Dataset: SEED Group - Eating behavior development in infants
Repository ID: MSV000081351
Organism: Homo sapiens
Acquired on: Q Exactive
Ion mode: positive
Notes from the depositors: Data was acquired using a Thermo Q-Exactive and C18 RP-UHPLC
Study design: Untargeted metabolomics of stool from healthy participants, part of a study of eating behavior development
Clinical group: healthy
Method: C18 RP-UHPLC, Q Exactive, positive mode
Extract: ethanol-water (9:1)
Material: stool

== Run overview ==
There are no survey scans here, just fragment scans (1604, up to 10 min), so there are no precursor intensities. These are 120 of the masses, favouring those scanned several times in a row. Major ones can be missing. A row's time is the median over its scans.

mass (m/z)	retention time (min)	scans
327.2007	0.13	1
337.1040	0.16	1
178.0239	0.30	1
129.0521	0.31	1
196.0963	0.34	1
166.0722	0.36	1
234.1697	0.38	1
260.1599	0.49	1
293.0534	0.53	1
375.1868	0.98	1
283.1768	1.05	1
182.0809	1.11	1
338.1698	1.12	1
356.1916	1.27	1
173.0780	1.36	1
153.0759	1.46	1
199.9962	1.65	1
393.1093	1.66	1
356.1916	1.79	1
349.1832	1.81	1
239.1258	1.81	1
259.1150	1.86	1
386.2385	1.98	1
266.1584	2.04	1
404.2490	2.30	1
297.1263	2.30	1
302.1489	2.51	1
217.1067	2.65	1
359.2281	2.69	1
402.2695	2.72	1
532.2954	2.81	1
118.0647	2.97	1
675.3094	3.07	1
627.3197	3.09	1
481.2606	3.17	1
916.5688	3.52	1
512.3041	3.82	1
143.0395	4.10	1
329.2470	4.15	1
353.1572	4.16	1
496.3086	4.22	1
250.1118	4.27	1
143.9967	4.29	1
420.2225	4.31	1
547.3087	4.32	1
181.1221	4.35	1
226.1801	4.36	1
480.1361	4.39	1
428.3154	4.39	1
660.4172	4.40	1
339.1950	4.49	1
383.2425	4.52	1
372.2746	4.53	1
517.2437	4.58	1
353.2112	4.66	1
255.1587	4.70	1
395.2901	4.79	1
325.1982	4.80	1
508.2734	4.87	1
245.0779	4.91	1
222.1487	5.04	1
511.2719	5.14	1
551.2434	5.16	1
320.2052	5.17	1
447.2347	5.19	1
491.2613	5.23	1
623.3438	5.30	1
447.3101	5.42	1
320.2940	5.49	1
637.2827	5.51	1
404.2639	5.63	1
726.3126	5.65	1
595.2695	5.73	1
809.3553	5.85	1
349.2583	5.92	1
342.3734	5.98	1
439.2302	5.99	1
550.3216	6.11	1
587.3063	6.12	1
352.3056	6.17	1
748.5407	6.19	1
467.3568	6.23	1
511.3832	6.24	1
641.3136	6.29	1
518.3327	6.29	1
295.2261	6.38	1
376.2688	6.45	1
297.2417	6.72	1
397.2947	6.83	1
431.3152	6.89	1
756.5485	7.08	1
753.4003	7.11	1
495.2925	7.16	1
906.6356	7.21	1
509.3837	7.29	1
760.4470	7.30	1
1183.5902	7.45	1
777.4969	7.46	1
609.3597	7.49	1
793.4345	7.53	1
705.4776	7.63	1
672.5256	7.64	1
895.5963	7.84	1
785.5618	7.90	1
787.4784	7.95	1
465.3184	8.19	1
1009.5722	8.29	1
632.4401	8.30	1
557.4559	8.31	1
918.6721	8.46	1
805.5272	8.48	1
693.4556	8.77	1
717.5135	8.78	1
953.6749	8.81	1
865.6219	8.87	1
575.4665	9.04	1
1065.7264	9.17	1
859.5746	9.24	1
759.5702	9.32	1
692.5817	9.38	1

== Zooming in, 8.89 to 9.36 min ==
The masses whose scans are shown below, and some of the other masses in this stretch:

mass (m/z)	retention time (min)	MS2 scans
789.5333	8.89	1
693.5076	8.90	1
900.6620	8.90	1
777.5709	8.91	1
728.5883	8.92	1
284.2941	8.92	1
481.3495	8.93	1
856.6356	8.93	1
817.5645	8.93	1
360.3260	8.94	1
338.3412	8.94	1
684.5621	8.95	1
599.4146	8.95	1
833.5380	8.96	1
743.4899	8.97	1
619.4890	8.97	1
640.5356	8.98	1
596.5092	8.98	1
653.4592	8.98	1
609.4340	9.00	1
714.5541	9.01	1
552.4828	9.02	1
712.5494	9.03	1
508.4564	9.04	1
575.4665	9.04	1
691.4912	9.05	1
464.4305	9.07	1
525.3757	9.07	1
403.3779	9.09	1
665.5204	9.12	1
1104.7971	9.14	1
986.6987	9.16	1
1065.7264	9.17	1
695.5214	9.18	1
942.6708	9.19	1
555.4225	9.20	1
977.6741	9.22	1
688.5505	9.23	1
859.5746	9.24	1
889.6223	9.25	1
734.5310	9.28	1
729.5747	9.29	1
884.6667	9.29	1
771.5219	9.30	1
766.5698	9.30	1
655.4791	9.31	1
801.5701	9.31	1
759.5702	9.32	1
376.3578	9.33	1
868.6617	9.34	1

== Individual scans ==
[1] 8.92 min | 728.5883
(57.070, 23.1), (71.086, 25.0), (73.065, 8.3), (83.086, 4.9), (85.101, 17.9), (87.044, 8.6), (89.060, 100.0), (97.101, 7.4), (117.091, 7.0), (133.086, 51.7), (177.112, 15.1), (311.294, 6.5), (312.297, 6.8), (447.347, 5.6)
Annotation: Tentatively CCCCCCCCCCCCCCCCCCOCCOCCOCCOCCOCCOCCOCCOCCOCCOCCO or a related isomer (C38H78O11, [M+NH4]+).
Peak assignments: m/z 57.070 C4H9+; m/z 71.086 C5H11+; m/z 73.065 C4H9O+; m/z 83.086 C6H11+; m/z 85.101 C6H13+; m/z 87.044 C4H7O2+; m/z 97.101 C7H13+; m/z 117.091 C6H13O2+; m/z 311.294 C20H39O2+

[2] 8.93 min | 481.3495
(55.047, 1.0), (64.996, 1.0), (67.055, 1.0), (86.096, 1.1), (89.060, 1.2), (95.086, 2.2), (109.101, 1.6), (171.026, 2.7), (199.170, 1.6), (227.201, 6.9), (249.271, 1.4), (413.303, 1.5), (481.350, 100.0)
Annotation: By mass alone: 109.101 C8H13+, 95.086 C7H11+, 89.060 C4H9O2+, 86.096 C5H12N+, 67.055 C5H7+. Commonly read as 89.060 (polyethylene glycol unit), 86.096 (leucine or isoleucine immonium), though other structures fit. No formula scored well. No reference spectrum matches.

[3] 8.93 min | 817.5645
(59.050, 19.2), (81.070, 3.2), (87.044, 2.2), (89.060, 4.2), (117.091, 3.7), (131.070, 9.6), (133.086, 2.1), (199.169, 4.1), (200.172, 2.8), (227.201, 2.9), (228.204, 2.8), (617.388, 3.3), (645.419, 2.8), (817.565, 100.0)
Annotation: Tentatively CCCCCCCCCCCC(=O)OCCOCCOCCOCCOCCOCCOCCOCCOCCOCCOC(=O)CCCCCCCCC or a related isomer (C42H82O13, [M+Na]+).
Peak assignments: m/z 59.050 C3H7O+; m/z 81.070 C6H9+; m/z 87.044 C4H7O2+; m/z 89.060 C4H9O2+; m/z 117.091 C6H13O2+; m/z 131.070 C6H11O3+; m/z 199.169 C12H23O2+; m/z 227.201 C14H27O2+; m/z 617.388 C30H58NaO11+; m/z 645.419 C32H62NaO11+; m/z 817.565 C42H82NaO13+ precursor

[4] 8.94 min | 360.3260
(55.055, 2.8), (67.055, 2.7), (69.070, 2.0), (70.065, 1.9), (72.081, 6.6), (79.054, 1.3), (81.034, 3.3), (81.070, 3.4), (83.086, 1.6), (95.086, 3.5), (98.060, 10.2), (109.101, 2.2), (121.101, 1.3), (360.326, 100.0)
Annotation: A weak lead: FA 20:3 amide of pyrrolidine, C24H41NO, [M+H]+.
Peak assignments: m/z 55.055 C4H7+; m/z 67.055 C5H7+; m/z 69.070 C5H9+; m/z 70.065 C4H8N+; m/z 72.081 C4H10N+; m/z 79.054 C6H7+; m/z 81.034 C5H5O+; m/z 81.070 C6H9+; m/z 83.086 C6H11+; m/z 95.086 C7H11+; m/z 98.060 C5H8NO+; m/z 109.101 C8H13+; m/z 360.326 C24H42NO+ precursor

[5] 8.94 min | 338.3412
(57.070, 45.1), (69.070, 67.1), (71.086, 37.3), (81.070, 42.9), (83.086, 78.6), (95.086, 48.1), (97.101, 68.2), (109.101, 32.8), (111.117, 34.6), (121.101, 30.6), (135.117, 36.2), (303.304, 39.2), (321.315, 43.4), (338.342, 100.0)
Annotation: Ion C22H44NO+, likely [M+H]+ of C22H43NO; structure open.
Peak assignments: m/z 57.070 C4H9+; m/z 69.070 C5H9+; m/z 71.086 C5H11+; m/z 81.070 C6H9+; m/z 83.086 C6H11+; m/z 95.086 C7H11+; m/z 97.101 C7H13+; m/z 109.101 C8H13+; m/z 111.117 C8H15+; m/z 135.117 C10H15+; m/z 303.304 C22H39+ loss of H2O + NH3; m/z 321.315 C22H41O+ loss of NH3; m/z 338.342 C22H44NO+ precursor

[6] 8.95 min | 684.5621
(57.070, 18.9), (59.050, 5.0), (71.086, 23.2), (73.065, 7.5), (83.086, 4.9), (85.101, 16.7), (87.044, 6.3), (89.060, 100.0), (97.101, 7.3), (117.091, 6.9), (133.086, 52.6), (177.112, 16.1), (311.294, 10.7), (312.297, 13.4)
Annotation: Tentatively CCCCCCCCCCCCCCCCCCOCCOCCOCCOCCOCCOCCOCCOCCOCCO or a related isomer (C36H74O10, [M+NH4]+). Likely class: Organooxygen compounds.
Peak assignments: m/z 57.070 C4H9+; m/z 59.050 C3H7O+; m/z 71.086 C5H11+; m/z 73.065 C4H9O+; m/z 83.086 C6H11+; m/z 85.101 C6H13+; m/z 87.044 C4H7O2+; m/z 97.101 C7H13+; m/z 117.091 C6H13O2+; m/z 311.294 C20H39O2+

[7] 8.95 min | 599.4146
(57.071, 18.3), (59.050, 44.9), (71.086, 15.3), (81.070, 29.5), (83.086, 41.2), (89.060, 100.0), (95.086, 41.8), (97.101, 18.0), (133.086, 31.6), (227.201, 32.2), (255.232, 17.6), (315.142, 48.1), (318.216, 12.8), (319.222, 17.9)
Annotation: Ion formula probably C33H59O9+.
Peak assignments: m/z 57.071 C4H9+; m/z 59.050 C3H7O+; m/z 71.086 C5H11+; m/z 81.070 C6H9+; m/z 83.086 C6H11+; m/z 95.086 C7H11+; m/z 97.101 C7H13+; m/z 227.201 C14H27O2+; m/z 255.232 C16H31O2+

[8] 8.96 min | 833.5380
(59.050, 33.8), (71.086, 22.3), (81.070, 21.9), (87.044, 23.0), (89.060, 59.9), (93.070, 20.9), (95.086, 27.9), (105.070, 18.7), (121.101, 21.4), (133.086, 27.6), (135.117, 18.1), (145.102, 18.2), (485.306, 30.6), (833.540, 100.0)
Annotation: Elutes with scan 3, and the two masses fit one molecule, C42H82O13, as [M+Na]+ there and [M+K]+ here. The ion is then C42H82KO13+.
Peak assignments: m/z 59.050 C3H7O+; m/z 71.086 C5H11+; m/z 81.070 C6H9+; m/z 87.044 C4H7O2+; m/z 89.060 C4H9O2+; m/z 93.070 C7H9+; m/z 95.086 C7H11+; m/z 105.070 C8H9+; m/z 135.117 C10H15+; m/z 145.102 C11H13+; m/z 833.540 C42H82KO13+ precursor

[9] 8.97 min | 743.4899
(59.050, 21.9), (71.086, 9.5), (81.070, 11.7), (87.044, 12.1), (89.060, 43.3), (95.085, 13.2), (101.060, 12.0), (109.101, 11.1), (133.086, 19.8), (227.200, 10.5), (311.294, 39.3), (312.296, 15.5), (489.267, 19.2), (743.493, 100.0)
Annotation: By mass alone: 109.101 C8H13+, 101.060 C5H9O2+, 95.085 C7H11+, 89.060 C4H9O2+, 87.044 C4H7O2+, 81.070 C6H9+, 71.086 C5H11+, 59.050 C3H7O+. Commonly read as 89.060 (polyethylene glycol unit), though other structures fit. No formula scored well. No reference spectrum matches.

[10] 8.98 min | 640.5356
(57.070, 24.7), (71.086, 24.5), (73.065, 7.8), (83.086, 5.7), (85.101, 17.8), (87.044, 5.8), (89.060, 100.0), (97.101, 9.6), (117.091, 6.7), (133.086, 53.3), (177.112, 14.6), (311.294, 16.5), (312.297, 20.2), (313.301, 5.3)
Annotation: Tentatively CCCCCCCCCCCCCCCCCCOCCOCCOCCOCCOCCOCCOCCOCCO or a related isomer (C34H70O9, [M+NH4]+). Likely class: Organooxygen compounds.
Peak assignments: m/z 57.070 C4H9+; m/z 71.086 C5H11+; m/z 73.065 C4H9O+; m/z 83.086 C6H11+; m/z 85.101 C6H13+; m/z 87.044 C4H7O2+; m/z 97.101 C7H13+; m/z 117.091 C6H13O2+; m/z 311.294 C20H39O2+

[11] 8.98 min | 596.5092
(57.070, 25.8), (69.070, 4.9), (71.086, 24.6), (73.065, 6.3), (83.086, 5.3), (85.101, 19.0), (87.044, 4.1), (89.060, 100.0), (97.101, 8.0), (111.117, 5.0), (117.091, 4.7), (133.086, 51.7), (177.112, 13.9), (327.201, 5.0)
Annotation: Tentatively CCCCCCCCCCCCCCCCCCOCCOCCOCCOCCOCCOCCOCCO or a related isomer (C32H66O8, [M+NH4]+). Likely class: Organooxygen compounds.
Peak assignments: m/z 57.070 C4H9+; m/z 69.070 C5H9+; m/z 71.086 C5H11+; m/z 73.065 C4H9O+; m/z 83.086 C6H11+; m/z 85.101 C6H13+; m/z 87.044 C4H7O2+; m/z 97.101 C7H13+; m/z 111.117 C8H15+; m/z 117.091 C6H13O2+; m/z 327.201 C14H31O8+

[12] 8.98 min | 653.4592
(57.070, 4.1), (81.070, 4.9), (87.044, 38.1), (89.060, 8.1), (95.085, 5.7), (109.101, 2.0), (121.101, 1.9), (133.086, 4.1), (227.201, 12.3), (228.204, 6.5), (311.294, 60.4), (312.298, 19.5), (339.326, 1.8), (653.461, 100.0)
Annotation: By mass alone: 95.085 C7H11+, 89.060 C4H9O2+, 87.044 C4H7O2+, 81.070 C6H9+, 57.070 C4H9+. No formula scored well. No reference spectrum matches.

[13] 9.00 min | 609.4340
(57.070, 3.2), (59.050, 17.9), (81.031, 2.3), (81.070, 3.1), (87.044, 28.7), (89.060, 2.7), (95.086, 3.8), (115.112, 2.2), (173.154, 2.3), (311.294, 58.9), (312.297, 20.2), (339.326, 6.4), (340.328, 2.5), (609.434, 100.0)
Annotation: By mass alone: 95.086 C7H11+, 87.044 C4H7O2+, 81.070 C6H9+, 59.050 C3H7O+, 57.070 C4H9+. No formula scored well. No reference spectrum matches.

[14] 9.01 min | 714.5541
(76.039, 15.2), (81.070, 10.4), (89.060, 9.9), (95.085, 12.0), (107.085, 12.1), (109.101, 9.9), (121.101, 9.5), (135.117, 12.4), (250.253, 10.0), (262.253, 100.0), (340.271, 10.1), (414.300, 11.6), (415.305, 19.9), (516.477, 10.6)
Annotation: A weak lead: HexCer 34:2;O3, C40H75NO9, [M+H]+. A better scan would help confirm this.
Peak assignments: m/z 76.039 C2H6NO2+; m/z 81.070 C6H9+; m/z 95.085 C7H11+; m/z 107.085 C8H11+; m/z 109.101 C8H13+; m/z 135.117 C10H15+; m/z 250.253 C17H32N+; m/z 262.253 C18H32N+; m/z 415.305 C23H43O6+; m/z 516.477 C34H62NO2+

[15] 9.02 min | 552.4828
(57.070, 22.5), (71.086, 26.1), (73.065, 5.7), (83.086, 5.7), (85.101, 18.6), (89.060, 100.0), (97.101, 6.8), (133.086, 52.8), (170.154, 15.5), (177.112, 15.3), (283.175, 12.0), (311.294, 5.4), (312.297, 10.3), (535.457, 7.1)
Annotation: Tentatively CCCCCCCCCCCCCCCCCCOCCOCCOCCOCCOCCOCCO or a related isomer (C30H62O7, [M+NH4]+). Likely class: Organooxygen compounds.
Peak assignments: m/z 57.070 C4H9+; m/z 71.086 C5H11+; m/z 73.065 C4H9O+; m/z 83.086 C6H11+; m/z 85.101 C6H13+; m/z 97.101 C7H13+; m/z 170.154 C10H20NO+; m/z 283.175 C12H27O7+; m/z 535.457 C30H63O7+ loss of NH3

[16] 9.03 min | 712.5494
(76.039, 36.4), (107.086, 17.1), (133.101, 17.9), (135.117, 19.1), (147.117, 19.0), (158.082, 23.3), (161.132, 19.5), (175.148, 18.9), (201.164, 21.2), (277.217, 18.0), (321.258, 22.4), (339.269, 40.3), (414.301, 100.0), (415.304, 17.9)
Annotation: Ion C44H74NO6+, likely [M+H]+ of C44H73NO6; structure open. Likely class: Steroids and steroid derivatives.
Peak assignments: m/z 76.039 C2H6NO2+; m/z 107.086 C8H11+; m/z 135.117 C10H15+; m/z 147.117 C11H15+; m/z 158.082 C7H12NO3+; m/z 161.132 C12H17+; m/z 175.148 C13H19+; m/z 201.164 C15H21+; m/z 277.217 C18H29O2+; m/z 321.258 C24H33+; m/z 339.269 C24H35O+; m/z 414.301 C26H40NO3+
Possible structures for C44H73NO6 [M+H]+ (probability): 0.44 CCCCCC=CCC=CCCCCCCCC(=O)OC1CCC2(C)C(CCC3C2CC(O)C2(C)C(C(C)CCC(=O)NCC(=O)O)CCC32)C1; 0.56 something else

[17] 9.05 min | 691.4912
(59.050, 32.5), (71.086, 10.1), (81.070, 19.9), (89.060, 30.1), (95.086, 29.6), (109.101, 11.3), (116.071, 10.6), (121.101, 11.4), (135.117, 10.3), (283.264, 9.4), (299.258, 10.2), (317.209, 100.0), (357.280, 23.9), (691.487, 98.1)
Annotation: By mass alone: 135.117 C10H15+, 116.071 C5H10NO2+, 109.101 C8H13+, 95.086 C7H11+, 89.060 C4H9O2+, 81.070 C6H9+, 71.086 C5H11+, 59.050 C3H7O+. Commonly read as 89.060 (polyethylene glycol unit), though other structures fit. No formula scored well. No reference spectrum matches.

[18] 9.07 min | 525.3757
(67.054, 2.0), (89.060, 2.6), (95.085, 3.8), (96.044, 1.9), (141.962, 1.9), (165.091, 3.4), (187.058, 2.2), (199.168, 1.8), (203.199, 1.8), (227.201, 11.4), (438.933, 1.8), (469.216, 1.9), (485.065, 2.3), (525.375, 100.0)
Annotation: By mass alone: 95.085 C7H11+, 89.060 C4H9O2+, 67.054 C5H7+. Commonly read as 89.060 (polyethylene glycol unit), though other structures fit. No formula scored well. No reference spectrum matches.

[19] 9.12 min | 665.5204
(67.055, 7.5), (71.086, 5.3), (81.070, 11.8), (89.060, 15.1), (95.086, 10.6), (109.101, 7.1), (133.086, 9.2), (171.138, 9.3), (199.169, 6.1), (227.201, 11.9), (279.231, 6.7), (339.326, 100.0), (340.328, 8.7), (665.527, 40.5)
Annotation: Ion formula probably C36H73O10+.
Peak assignments: m/z 67.055 C5H7+; m/z 71.086 C5H11+; m/z 81.070 C6H9+; m/z 95.086 C7H11+; m/z 109.101 C8H13+; m/z 171.138 C10H19O2+; m/z 199.169 C12H23O2+; m/z 227.201 C14H27O2+; m/z 279.231 C18H31O2+; m/z 339.326 C22H43O2+; m/z 665.527 C36H73O10+ precursor

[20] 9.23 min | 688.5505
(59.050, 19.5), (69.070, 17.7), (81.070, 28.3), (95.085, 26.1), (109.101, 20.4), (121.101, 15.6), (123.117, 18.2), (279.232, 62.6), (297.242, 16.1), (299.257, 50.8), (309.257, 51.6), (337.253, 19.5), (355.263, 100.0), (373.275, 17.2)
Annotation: Tentatively cholic acid-C18:2, CCCCCC=CCC=CCCCCCCCC(=O)OC1CCC2(C)C(C1)CC(O)C1C2CC(O)C2(C)C(C(C)CCC(=O)O)CCC12 or a related isomer (C42H70O6, [M+NH4]+). A better scan would help confirm this.
Peak assignments: m/z 59.050 C3H7O+; m/z 69.070 C5H9+; m/z 81.070 C6H9+; m/z 95.085 C7H11+; m/z 109.101 C8H13+; m/z 123.117 C9H15+; m/z 279.232 C18H31O2+; m/z 297.242 C18H33O3+; m/z 299.257 C18H35O3+; m/z 309.257 C23H33+; m/z 337.253 C24H33O+; m/z 355.263 C24H35O2+; m/z 373.275 C24H37O3+

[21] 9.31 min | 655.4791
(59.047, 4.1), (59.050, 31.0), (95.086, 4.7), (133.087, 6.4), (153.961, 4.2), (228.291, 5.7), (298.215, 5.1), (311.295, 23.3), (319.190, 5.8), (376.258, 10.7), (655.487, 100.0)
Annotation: By mass alone: 95.086 C7H11+, 59.050 C3H7O+. No formula scored well. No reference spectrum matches.

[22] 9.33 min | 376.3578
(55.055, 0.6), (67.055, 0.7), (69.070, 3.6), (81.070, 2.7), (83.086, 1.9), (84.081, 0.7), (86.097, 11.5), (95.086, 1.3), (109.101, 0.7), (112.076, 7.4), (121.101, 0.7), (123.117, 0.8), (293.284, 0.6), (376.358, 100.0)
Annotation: A weak lead: FA 20:2 amide of piperidine, C25H45NO, [M+H]+.
Peak assignments: m/z 55.055 C4H7+; m/z 67.055 C5H7+; m/z 69.070 C5H9+; m/z 81.070 C6H9+; m/z 83.086 C6H11+; m/z 84.081 C5H10N+; m/z 86.097 C5H12N+; m/z 95.086 C7H11+; m/z 109.101 C8H13+; m/z 112.076 C6H10NO+; m/z 123.117 C9H15+; m/z 293.284 C20H37O+ loss of C5H9N; m/z 376.358 C25H46NO+ precursor

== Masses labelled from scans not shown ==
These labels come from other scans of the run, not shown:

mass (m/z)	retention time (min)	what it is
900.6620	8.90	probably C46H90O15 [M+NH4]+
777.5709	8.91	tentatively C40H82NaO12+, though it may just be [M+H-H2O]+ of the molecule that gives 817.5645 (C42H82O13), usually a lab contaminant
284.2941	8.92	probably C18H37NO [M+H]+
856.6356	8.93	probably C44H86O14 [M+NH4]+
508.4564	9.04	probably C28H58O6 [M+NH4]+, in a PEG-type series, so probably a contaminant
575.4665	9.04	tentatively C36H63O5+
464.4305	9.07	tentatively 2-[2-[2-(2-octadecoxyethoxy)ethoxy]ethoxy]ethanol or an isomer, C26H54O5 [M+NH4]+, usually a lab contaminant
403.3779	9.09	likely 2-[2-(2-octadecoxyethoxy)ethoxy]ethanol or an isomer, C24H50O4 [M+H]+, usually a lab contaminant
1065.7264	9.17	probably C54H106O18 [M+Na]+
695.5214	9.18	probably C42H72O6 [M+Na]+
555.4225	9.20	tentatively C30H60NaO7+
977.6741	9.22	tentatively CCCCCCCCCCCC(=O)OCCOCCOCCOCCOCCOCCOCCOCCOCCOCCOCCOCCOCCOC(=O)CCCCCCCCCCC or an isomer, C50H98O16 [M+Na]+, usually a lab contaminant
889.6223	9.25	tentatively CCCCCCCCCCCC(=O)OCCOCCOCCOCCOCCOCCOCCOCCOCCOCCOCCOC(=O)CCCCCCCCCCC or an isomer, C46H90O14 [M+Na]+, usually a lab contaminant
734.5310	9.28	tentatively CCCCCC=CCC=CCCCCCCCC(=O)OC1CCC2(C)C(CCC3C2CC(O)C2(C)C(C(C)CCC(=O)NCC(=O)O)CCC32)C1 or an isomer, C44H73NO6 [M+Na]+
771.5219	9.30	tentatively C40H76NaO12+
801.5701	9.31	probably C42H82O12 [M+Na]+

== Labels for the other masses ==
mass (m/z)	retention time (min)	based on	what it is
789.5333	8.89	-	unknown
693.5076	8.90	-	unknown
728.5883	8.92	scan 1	tentatively CCCCCCCCCCCCCCCCCCOCCOCCOCCOCCOCCOCCOCCOCCOCCOCCO or an isomer, C38H78O11 [M+NH4]+, usually a lab contaminant
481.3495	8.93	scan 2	unknown
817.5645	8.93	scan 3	tentatively CCCCCCCCCCCC(=O)OCCOCCOCCOCCOCCOCCOCCOCCOCCOCCOC(=O)CCCCCCCCC or an isomer, C42H82O13 [M+Na]+, usually a lab contaminant
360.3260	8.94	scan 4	tentatively FA 20:3 amide of pyrrolidine, C24H41NO [M+H]+
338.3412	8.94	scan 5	probably C22H43NO [M+H]+
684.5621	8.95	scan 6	tentatively CCCCCCCCCCCCCCCCCCOCCOCCOCCOCCOCCOCCOCCOCCOCCO or an isomer, C36H74O10 [M+NH4]+, usually a lab contaminant
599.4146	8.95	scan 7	tentatively C33H59O9+
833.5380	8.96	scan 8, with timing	probably [M+K]+ of the molecule that gives 817.5645 (C42H82O13), usually a lab contaminant
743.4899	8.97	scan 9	unknown
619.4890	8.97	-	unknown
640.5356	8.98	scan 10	tentatively CCCCCCCCCCCCCCCCCCOCCOCCOCCOCCOCCOCCOCCOCCO or an isomer, C34H70O9 [M+NH4]+, usually a lab contaminant
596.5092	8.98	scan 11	tentatively CCCCCCCCCCCCCCCCCCOCCOCCOCCOCCOCCOCCOCCO or an isomer, C32H66O8 [M+NH4]+, usually a lab contaminant
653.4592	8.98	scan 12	unknown
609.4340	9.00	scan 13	unknown
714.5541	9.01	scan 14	tentatively HexCer 34:2;O3, C40H75NO9 [M+H]+
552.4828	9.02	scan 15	tentatively CCCCCCCCCCCCCCCCCCOCCOCCOCCOCCOCCOCCO or an isomer, C30H62O7 [M+NH4]+, usually a lab contaminant
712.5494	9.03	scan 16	probably C44H73NO6 [M+H]+
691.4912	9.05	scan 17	unknown
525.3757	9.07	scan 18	unknown
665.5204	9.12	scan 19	tentatively C36H73O10+
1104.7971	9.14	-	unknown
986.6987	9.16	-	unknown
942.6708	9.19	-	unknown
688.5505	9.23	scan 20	tentatively cholic acid-C18:2 or an isomer, C42H70O6 [M+NH4]+
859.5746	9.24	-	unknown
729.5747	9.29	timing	probably [M+NH4]+ of the molecule that gives 734.5310 (C44H73NO6)
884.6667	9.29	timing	probably [M+NH4]+ of the molecule that gives 889.6223 (C46H90O14), usually a lab contaminant
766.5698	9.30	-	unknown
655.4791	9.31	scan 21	unknown
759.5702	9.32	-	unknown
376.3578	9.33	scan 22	tentatively FA 20:2 amide of piperidine, C25H45NO [M+H]+
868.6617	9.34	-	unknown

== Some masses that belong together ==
- At 8.93 min, 2 masses probably come from one molecule, tentatively CCCCCCCCCCCC(=O)OCCOCCOCCOCCOCCOCCOCCOCCOCCOCCOC(=O)CCCCCCCCC or an isomer (C42H82O13), usually a lab contaminant: 817.5645 [M+Na]+ and 833.5380 [M+K]+.
- At 9.25 min, 2 masses probably come from one molecule, tentatively CCCCCCCCCCCC(=O)OCCOCCOCCOCCOCCOCCOCCOCCOCCOCCOCCOC(=O)CCCCCCCCCCC or an isomer (C46H90O14), usually a lab contaminant: 889.6223 [M+Na]+ and 884.6667 [M+NH4]+.
- At 9.28 min, 2 masses probably come from one molecule, tentatively CCCCCC=CCC=CCCCCCCCC(=O)OC1CCC2(C)C(CCC3C2CC(O)C2(C)C(C(C)CCC(=O)NCC(=O)O)CCC32)C1 or an isomer (C44H73NO6): 734.5310 [M+Na]+ and 729.5747 [M+NH4]+.